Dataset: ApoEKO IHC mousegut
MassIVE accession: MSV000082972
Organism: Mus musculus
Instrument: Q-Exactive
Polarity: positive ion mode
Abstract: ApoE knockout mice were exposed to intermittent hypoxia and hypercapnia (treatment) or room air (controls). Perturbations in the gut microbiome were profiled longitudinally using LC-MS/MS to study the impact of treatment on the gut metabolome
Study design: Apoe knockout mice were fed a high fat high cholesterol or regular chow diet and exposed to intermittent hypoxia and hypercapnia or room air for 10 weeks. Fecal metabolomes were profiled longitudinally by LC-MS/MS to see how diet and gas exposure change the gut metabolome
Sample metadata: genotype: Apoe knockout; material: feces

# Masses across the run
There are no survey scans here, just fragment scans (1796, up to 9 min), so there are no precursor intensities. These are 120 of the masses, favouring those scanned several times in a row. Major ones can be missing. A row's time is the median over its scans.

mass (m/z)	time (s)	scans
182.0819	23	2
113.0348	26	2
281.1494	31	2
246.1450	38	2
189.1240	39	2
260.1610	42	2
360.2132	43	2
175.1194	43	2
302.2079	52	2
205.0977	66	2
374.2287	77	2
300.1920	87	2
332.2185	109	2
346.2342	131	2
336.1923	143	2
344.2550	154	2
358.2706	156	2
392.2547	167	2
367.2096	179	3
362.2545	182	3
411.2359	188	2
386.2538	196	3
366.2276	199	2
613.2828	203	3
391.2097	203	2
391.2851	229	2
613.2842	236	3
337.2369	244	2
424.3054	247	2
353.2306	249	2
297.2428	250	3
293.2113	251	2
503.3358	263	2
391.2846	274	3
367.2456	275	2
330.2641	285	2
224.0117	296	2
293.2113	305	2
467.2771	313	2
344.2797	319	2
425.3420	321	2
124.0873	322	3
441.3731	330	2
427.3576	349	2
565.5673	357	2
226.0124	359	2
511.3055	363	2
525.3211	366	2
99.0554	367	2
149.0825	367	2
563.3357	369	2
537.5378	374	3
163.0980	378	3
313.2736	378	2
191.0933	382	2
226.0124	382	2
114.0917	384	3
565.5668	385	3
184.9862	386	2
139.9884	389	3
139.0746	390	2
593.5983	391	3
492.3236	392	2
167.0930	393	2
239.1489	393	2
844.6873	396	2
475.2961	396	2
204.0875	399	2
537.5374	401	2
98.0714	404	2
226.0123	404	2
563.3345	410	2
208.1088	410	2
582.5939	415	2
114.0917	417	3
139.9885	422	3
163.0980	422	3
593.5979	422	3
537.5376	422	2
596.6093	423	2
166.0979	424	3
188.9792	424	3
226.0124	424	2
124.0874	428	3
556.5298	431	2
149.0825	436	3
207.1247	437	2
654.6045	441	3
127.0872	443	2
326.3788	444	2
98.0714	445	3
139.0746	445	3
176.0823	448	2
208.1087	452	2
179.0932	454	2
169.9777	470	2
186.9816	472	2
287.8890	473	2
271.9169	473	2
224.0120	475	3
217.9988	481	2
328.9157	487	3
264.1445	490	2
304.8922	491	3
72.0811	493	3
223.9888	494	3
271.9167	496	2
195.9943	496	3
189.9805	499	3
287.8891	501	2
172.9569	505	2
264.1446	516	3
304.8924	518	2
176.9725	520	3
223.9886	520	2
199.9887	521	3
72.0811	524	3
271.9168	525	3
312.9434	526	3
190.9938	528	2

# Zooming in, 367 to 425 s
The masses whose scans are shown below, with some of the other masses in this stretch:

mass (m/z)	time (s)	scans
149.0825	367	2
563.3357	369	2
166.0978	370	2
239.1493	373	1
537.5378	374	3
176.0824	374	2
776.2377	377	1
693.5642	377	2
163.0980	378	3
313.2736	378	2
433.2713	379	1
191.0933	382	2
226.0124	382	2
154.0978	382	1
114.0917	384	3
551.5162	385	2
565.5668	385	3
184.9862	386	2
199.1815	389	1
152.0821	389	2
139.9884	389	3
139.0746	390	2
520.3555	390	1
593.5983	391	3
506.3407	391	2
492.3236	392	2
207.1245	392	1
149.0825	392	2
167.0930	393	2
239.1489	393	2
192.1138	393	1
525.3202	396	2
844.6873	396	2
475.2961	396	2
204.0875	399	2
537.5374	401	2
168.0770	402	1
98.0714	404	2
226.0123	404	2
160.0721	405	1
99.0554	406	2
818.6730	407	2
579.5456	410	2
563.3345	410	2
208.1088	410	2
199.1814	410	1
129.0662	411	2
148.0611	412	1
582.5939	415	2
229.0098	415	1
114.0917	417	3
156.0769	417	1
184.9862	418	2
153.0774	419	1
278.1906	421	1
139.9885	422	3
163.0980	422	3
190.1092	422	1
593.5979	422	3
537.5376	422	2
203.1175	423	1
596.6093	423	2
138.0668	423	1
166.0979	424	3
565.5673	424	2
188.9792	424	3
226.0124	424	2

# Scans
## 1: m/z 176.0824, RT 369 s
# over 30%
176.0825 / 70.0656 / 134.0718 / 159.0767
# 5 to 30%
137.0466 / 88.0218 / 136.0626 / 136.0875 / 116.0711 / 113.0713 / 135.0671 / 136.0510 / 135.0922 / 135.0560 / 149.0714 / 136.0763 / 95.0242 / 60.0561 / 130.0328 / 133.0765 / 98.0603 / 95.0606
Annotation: Ion formula probably C9H10N3O+. The call may need more than this one scan.

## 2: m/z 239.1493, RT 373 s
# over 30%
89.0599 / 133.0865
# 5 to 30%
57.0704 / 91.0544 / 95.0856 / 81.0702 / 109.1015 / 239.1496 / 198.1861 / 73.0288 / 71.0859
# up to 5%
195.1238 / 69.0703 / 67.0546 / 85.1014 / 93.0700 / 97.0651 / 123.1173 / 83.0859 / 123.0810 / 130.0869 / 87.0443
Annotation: [M+H]+ of C10H22O6, probably pentaethylene glycol, OCCOCCOCCOCCOCCO.
Peak formulas, by exact mass:
239.1496: C10H23O6+ (precursor)
195.1238: C8H19O5+ (loss of C2H4O)
133.0865: C6H13O3+ from *CCOCCOCCO
109.1015: C8H13+
95.0856: C7H11+
91.0544: C7H7+
89.0599: C4H9O2+ from *CCOCCO
85.1014: C6H13+
81.0702: C6H9+
73.0288: C3H5O2+
71.0859: C5H11+
69.0703: C5H9+
67.0546: C5H7+
57.0704: C4H9+
Possible structures for C10H22O6 [M+H]+ (probability):
0.80 pentaethylene glycol, OCCOCCOCCOCCOCCO
0.20 other

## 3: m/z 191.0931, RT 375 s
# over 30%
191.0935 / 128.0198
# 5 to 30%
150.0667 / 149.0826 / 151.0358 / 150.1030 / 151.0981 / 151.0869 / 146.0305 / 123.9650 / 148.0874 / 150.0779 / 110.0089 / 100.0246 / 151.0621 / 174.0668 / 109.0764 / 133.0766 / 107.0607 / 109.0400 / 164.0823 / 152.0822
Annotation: Ion formula probably C9H11N4O+. The call may need more than this one scan.
Peak formulas, by exact mass:
191.0935: C9H11N4O+ (precursor)
174.0668: C9H8N3O+ (loss of NH3)
164.0823: C8H10N3O+ (loss of HCN)
152.0822: C7H10N3O+ (loss of C2HN)
151.0869: C8H11N2O+ (loss of CN2)
151.0621: C6H7N4O+ (loss of C3H4)
150.0667: C7H8N3O+ (loss of C2H3N)
149.0826: C7H9N4+ (loss of C2H2O)
148.0874: C8H10N3+ (loss of HNCO)
133.0766: C8H9N2+ (loss of CH2N2O)
109.0764: C6H9N2+ (loss of C3H2N2O)
109.0400: C5H5N2O+ (loss of C4H6N2)
107.0607: C6H7N2+ (loss of C3H4N2O)

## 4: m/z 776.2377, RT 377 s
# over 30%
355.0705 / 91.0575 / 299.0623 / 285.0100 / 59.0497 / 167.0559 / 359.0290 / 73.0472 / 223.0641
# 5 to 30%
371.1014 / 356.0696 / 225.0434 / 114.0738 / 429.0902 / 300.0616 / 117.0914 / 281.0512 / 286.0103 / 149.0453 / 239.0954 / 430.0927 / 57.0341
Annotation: By mass alone: 117.0914 C6H13O2+, 59.0497 C3H7O+, 57.0341 C3H5O+.

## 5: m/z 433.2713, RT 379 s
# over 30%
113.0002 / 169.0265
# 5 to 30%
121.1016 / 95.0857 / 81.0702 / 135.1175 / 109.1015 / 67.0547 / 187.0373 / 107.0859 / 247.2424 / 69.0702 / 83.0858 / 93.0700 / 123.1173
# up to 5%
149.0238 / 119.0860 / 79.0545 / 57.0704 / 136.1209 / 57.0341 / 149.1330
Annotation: Likely formula C22H41O6P ([M+H]+, ion C22H42O6P+).
Peak formulas, by exact mass:
247.2424: C18H31+
187.0373: C4H12O6P+
169.0265: C4H10O5P+
135.1175: C10H15+
123.1173: C9H15+
121.1016: C9H13+
113.0002: CH6O4P+
109.1015: C8H13+
107.0859: C8H11+
95.0857: C7H11+
93.0700: C7H9+
83.0858: C6H11+
81.0702: C6H9+
69.0702: C5H9+
67.0547: C5H7+
Possible structures (probability):
0.26 CCCCCCCCC=CCCCCCCCC(=O)OCC1COP(=O)(OC)O1 as [M+H]+
0.09 CCCCCC=CCC=CCCCCCCC=COCC(O)COP(=O)(O)OC as [M+H]+ (in silico)
0.03 CCCCCCCCC=CCCCCCCCC(=O)OCC(O)COP(=O)(O)OC as [M+H-H2O]+
0.62 other

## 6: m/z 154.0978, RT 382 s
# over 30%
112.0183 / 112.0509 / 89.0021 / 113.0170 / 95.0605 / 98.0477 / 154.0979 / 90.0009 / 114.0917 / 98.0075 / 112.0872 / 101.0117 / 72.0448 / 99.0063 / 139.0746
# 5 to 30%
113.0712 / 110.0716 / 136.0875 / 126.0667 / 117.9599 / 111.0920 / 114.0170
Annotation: Composition C7H12N3O+; not identified further.
Peak formulas, by exact mass:
154.0979: C7H12N3O+ (precursor)
139.0746: C6H9N3O+•
136.0875: C7H10N3+ (loss of H2O)
126.0667: C5H8N3O+ (loss of C2H4)
114.0917: C6H12NO+ (loss of CN2)
113.0712: C5H9N2O+ (loss of C2H3N)
112.0872: C5H10N3+ (loss of C2H2O)
112.0509: C4H6N3O+ (loss of C3H6)
111.0920: C6H11N2+ (loss of HNCO)
110.0716: C5H8N3+ (loss of C2H4O)
95.0605: C5H7N2+ (loss of C2H5NO)
72.0448: C3H6NO+ (loss of C4H6N2)

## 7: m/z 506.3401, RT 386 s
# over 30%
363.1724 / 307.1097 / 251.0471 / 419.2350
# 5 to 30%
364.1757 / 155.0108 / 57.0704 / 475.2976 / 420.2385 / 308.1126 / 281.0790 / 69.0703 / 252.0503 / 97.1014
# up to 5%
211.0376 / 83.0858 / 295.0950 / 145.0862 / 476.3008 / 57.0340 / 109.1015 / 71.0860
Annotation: Precursor loses CH5N to 475.2976. By mass alone: 97.1014 C7H13+, 69.0703 C5H9+, 57.0704 C4H9+.

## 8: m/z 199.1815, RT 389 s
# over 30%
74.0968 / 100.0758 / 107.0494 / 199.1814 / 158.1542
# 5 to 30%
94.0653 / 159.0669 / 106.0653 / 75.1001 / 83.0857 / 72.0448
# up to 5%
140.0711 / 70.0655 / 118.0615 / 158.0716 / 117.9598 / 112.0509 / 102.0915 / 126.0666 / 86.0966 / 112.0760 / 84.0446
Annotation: Ion formula probably C11H23N2O+. Class: Organic carbonic acids and derivatives.
Peak formulas, by exact mass:
199.1814: C11H23N2O+ (precursor)
158.1542: C9H20NO+ (loss of C2H3N)
107.0494: C7H7O+
106.0653: C7H8N+
100.0758: C5H10NO+ (loss of C6H13N)
94.0653: C6H8N+
83.0857: C6H11+
74.0968: C4H12N+
72.0448: C3H6NO+
70.0655: C4H8N+

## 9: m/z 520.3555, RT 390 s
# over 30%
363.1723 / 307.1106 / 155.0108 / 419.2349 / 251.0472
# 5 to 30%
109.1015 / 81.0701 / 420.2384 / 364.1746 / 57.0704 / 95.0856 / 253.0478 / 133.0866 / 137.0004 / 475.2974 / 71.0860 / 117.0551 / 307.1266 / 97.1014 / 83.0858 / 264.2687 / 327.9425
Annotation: By mass alone: 133.0866 C6H13O3+, 117.0551 C5H9O3+, 109.1015 C8H13+, 97.1014 C7H13+, 95.0856 C7H11+, 83.0858 C6H11+, 81.0701 C6H9+, 71.0860 C5H11+, 57.0704 C4H9+.

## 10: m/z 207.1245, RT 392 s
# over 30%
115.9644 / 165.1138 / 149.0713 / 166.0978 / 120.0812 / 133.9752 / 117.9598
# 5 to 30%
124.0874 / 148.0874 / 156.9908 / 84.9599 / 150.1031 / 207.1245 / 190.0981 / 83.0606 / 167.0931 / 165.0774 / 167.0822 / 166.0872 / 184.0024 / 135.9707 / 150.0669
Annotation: Composition C10H15N4O+; not identified further. Another ion of the same compound would help confirm this.
Peak formulas, by exact mass:
207.1245: C10H15N4O+ (precursor)
190.0981: C10H12N3O+ (loss of NH3)
167.0931: C7H11N4O+ (loss of C3H4)
166.0978: C8H12N3O+ (loss of C2H3N)
165.1138: C8H13N4+ (loss of C2H2O)
165.0774: C7H9N4O+ (loss of C3H6)
150.1031: C8H12N3+ (loss of C2H3NO)
150.0669: C7H8N3O+ (loss of C3H7N)
149.0713: C8H9N2O+ (loss of C2H6N2)
148.0874: C8H10N3+ (loss of C2H5NO)
124.0874: C6H10N3+ (loss of C4H5NO)
120.0812: C8H10N+ (loss of C2H5N3O)
83.0606: C4H7N2+

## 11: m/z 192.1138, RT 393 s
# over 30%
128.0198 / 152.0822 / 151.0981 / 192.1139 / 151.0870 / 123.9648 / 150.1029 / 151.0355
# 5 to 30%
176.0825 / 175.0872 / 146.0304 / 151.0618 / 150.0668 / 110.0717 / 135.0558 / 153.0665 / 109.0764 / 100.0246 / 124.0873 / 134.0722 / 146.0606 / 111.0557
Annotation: Ion formula probably C10H14N3O+. The call may need more than this one scan.
Peak formulas, by exact mass:
192.1139: C10H14N3O+ (precursor)
176.0825: C9H10N3O+ (loss of CH4)
175.0872: C10H11N2O+ (loss of NH3)
152.0822: C7H10N3O+ (loss of C3H4)
151.0870: C8H11N2O+ (loss of C2H3N)
150.1029: C8H12N3+ (loss of C2H2O)
150.0668: C7H8N3O+ (loss of C3H6)
146.0606: C9H8NO+ (loss of CH6N2)
135.0558: C7H7N2O+ (loss of C3H7N)
134.0722: C7H8N3+ (loss of C3H6O)
124.0873: C6H10N3+ (loss of C4H4O)
111.0557: C5H7N2O+ (loss of C5H7N)
110.0717: C5H8N3+ (loss of C5H6O)
109.0764: C6H9N2+ (loss of C4H5NO)

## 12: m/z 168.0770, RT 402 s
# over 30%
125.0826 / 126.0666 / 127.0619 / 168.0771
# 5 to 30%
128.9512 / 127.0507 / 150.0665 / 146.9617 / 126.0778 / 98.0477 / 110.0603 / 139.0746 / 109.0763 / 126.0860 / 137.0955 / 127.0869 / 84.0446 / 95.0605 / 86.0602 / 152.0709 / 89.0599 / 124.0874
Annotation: Likely formula C7H9N3O2 ([M+H]+, ion C7H10N3O2+).

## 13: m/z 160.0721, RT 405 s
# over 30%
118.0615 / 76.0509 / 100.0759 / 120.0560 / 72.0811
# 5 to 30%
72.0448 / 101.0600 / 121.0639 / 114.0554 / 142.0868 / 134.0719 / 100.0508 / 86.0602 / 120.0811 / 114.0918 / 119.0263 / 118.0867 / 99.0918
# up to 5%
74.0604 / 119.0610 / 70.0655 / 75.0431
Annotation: Likely formula C5H9N3O3 ([M+H]+, ion C5H10N3O3+).
Peak formulas, by exact mass:
118.0615: C3H8N3O2+ (loss of C2H2O)
100.0508: C3H6N3O+ (loss of C2H4O2)
86.0602: C4H8NO+ (loss of CH2N2O2)
74.0604: C3H8NO+ (loss of C2H2N2O2)
72.0811: C4H10N+ (loss of CN2O3)
72.0448: C3H6NO+ (loss of C2H4N2O2)
70.0655: C4H8N+ (loss of CH2N2O3)

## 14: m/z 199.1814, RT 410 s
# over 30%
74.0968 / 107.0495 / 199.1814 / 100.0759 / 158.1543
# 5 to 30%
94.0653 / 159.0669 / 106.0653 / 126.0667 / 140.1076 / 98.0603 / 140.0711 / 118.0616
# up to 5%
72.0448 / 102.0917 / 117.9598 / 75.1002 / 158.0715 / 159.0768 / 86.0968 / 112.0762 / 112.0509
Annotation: Ion formula probably C11H23N2O+. Class: Organic carbonic acids and derivatives.
Peak formulas, by exact mass:
199.1814: C11H23N2O+ (precursor)
158.1543: C9H20NO+ (loss of C2H3N)
140.1076: C8H14NO+ (loss of C3H9N)
107.0495: C7H7O+
106.0653: C7H8N+
102.0917: C5H12NO+ (loss of C6H11N)
100.0759: C5H10NO+ (loss of C6H13N)
98.0603: C5H8NO+
94.0653: C6H8N+
74.0968: C4H12N+
72.0448: C3H6NO+

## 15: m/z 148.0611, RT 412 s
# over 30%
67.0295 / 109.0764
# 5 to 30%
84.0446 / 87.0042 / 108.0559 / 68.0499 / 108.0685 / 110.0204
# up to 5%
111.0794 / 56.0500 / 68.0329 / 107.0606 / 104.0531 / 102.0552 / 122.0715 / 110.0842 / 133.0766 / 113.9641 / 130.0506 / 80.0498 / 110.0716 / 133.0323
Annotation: Composition C5H10NO4+; not identified further. Much of the strong signal is not assigned to this ion.

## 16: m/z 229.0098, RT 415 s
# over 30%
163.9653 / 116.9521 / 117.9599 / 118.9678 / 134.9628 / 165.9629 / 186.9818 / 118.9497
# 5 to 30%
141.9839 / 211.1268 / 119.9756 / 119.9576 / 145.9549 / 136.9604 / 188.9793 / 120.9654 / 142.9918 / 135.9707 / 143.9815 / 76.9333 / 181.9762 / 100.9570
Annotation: Reads as inorganic or metal-containing ion.

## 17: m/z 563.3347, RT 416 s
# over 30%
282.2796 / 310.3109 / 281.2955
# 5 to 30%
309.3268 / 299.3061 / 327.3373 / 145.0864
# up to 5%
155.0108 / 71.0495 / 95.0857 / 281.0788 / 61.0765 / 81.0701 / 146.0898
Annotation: By mass alone: 145.0864 C7H13O3+. Formula candidates: C30H47N2O8+ 0.19.

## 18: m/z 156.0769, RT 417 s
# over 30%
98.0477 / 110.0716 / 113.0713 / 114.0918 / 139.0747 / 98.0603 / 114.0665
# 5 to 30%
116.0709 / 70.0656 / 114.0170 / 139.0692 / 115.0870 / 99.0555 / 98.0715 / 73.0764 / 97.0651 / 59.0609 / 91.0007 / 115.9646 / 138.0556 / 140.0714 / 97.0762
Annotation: Likely formula C6H9N3O2 ([M+H]+, ion C6H10N3O2+).
Peak formulas, by exact mass:
139.0747: C6H9N3O+•
116.0709: C5H10NO2+ (loss of CN2)
114.0665: C4H8N3O+ (loss of C2H2O)
113.0713: C5H9N2O+ (loss of HNCO)
110.0716: C5H8N3+ (loss of CH2O2)
99.0555: C4H7N2O+ (loss of C2H3NO)
98.0715: C4H8N3+ (loss of C2H2O2)
98.0603: C5H8NO+ (loss of CH2N2O)
97.0762: C5H9N2+ (loss of CHNO2)
73.0764: C3H9N2+ (loss of C3HNO2)
70.0656: C4H8N+ (loss of C2H2N2O2)
59.0609: C2H7N2+ (loss of C4H3NO2)

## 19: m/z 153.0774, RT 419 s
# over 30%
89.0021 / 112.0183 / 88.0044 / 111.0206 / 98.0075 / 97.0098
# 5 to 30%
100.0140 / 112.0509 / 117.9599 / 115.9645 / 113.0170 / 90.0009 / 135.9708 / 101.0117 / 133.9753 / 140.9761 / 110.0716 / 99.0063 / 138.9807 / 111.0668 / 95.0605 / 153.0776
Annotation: Ion formula probably C6H9N4O+. The call may need more than this one scan. Much of the strong signal is not assigned to this ion.

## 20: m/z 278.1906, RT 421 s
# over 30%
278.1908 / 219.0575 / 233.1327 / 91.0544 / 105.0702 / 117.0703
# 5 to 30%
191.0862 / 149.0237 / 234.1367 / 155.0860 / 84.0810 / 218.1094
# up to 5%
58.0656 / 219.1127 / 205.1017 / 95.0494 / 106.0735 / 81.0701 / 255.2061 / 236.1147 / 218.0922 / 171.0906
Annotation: Composition C20H24N+; not identified further. Class: Dibenzocycloheptenes.
Peak formulas, by exact mass:
278.1908: C20H24N+ (precursor)
233.1327: C18H17+ (loss of C2H7N)
218.1094: C17H14+•
205.1017: C16H13+ (loss of C4H11N)
191.0862: C15H11+ (loss of C5H13N)
155.0860: C12H11+
117.0703: C9H9+
105.0702: C8H9+
91.0544: C7H7+
84.0810: C5H10N+
81.0701: C6H9+
58.0656: C3H8N+

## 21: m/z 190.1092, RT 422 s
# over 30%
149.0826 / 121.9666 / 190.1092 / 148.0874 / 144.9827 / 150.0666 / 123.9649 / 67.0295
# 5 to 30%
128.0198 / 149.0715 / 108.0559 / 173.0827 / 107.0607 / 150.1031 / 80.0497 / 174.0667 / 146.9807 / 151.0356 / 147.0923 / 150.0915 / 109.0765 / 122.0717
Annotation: Ion formula probably C9H12N5+.

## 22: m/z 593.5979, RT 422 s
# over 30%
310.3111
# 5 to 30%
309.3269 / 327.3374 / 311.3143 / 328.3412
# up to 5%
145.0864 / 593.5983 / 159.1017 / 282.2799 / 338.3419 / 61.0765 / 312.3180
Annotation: [M+H]+ of C38H76N2O2; probably CCCCCCCCCCCCCCCCCC(=O)NCCNC(=O)CCCCCCCCCCCCCCCCC or a near isomer. Class: Fatty Acyls.
Peak formulas, by exact mass:
593.5983: C38H77N2O2+ (precursor)
327.3374: C20H43N2O+
310.3111: C20H40NO+
309.3269: C20H41N2+

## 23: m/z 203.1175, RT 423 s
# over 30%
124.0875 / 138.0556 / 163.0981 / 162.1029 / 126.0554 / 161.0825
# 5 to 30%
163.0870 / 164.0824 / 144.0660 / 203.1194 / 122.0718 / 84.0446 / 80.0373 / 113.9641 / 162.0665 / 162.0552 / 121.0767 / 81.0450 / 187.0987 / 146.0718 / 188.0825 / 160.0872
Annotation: By mass alone: 163.0981 C8H11N4+, 162.1029 C9H12N3+, 161.0825 C8H9N4+, 160.0872 C9H10N3+, 146.0718 C8H8N3+, 144.0660 C6H10NO3+, 121.0767 C7H9N2+, 84.0446 C4H6NO+, 81.0450 C4H5N2+. Possible markers: 84.0446 (glutamate or glutamine fragment).

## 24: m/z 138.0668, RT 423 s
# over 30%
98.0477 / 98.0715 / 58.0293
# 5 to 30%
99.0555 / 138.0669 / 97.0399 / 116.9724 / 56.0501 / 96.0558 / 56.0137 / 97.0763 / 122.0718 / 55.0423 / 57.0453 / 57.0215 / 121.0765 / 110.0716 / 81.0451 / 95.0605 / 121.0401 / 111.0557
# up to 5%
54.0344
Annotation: Ion formula probably C6H8N3O+. Another ion of the same compound would help confirm this.
Peak formulas, by exact mass:
138.0669: C6H8N3O+ (precursor)
121.0401: C6H5N2O+ (loss of NH3)
111.0557: C5H7N2O+ (loss of HCN)
110.0716: C5H8N3+ (loss of CO)
99.0555: C4H7N2O+ (loss of C2HN)
97.0399: C4H5N2O+ (loss of C2H3N)
96.0558: C4H6N3+ (loss of C2H2O)
95.0605: C5H7N2+ (loss of HNCO)
81.0451: C4H5N2+ (loss of C2H3NO)
58.0293: C2H4NO+ (loss of C4H4N2)
57.0453: C2H5N2+ (loss of C4H3NO)
56.0501: C3H6N+ (loss of C3H2N2O)
56.0137: C2H2NO+ (loss of C4H6N2)
54.0344: C3H4N+ (loss of C3H4N2O)

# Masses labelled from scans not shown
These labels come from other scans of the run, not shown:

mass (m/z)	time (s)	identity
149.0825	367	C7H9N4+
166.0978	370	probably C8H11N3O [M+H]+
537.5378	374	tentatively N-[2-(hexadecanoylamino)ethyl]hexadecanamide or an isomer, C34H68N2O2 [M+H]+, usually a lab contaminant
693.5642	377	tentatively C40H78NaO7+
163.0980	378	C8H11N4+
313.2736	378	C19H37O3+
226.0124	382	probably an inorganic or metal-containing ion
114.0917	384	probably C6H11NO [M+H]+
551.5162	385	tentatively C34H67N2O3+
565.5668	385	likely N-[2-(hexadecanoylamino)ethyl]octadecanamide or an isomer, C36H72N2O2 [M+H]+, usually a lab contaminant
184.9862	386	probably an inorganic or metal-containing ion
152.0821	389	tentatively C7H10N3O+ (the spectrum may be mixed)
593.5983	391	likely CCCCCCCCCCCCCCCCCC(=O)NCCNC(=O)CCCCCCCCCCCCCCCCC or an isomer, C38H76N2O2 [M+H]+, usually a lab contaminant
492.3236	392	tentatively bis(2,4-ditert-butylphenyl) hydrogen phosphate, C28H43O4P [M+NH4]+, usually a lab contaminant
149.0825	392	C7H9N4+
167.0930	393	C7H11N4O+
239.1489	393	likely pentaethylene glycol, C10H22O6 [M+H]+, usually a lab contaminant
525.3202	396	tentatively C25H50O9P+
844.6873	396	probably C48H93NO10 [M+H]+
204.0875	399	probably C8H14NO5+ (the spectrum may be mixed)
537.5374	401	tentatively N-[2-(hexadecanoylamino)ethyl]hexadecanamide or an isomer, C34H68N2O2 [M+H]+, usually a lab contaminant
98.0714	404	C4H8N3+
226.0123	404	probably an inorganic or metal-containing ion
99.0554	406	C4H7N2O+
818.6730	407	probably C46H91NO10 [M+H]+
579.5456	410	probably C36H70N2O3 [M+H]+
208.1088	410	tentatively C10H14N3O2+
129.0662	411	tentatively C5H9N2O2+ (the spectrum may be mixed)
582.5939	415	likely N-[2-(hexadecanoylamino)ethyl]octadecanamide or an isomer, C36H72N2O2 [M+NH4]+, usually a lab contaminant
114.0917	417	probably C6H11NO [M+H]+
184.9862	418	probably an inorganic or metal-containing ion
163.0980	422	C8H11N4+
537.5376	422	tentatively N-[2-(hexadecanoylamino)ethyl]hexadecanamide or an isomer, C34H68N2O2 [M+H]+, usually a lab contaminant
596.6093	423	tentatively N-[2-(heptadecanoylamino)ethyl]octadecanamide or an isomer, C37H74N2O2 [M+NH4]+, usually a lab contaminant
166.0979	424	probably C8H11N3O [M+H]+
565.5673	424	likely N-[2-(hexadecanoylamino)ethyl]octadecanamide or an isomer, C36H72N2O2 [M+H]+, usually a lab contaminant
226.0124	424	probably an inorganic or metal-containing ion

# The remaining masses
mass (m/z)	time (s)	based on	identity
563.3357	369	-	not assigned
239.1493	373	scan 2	likely pentaethylene glycol, C10H22O6 [M+H]+, usually a lab contaminant
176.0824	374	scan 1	tentatively C9H10N3O+
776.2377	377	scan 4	not assigned
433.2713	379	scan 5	probably C22H41O6P [M+H]+
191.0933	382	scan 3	tentatively C9H11N4O+
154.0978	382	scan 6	C7H12N3O+
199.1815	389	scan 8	tentatively C11H23N2O+
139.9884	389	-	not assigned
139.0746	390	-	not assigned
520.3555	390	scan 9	not assigned
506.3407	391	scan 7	not assigned
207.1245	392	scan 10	probably C10H15N4O+
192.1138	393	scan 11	tentatively C10H14N3O+
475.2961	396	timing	probably [M+H]+ of the molecule that gives 492.3236 (C28H43O4P), usually a lab contaminant
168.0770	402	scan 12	probably C7H9N3O2 [M+H]+
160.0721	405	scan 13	probably C5H9N3O3 [M+H]+
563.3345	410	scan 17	not assigned
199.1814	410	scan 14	tentatively C11H23N2O+
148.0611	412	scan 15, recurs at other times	probably C5H10NO4+ (the spectrum may be mixed) (perhaps background, or a peak's tail)
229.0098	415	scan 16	probably an inorganic or metal-containing ion
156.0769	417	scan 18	probably C6H9N3O2 [M+H]+
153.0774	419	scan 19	tentatively C6H9N4O+ (the spectrum may be mixed)
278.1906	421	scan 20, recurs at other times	C20H24N+ (perhaps background, or a peak's tail)
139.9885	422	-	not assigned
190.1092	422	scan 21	tentatively C9H12N5+
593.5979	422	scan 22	likely CCCCCCCCCCCCCCCCCC(=O)NCCNC(=O)CCCCCCCCCCCCCCCCC or an isomer, C38H76N2O2 [M+H]+, usually a lab contaminant
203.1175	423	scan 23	not assigned
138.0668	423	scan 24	tentatively C6H8N3O+
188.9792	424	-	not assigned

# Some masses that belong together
- At 392 s, 2 masses probably come from one molecule, tentatively bis(2,4-ditert-butylphenyl) hydrogen phosphate (C28H43O4P), usually a lab contaminant: 492.3236 [M+NH4]+ and 475.2961 [M+H]+.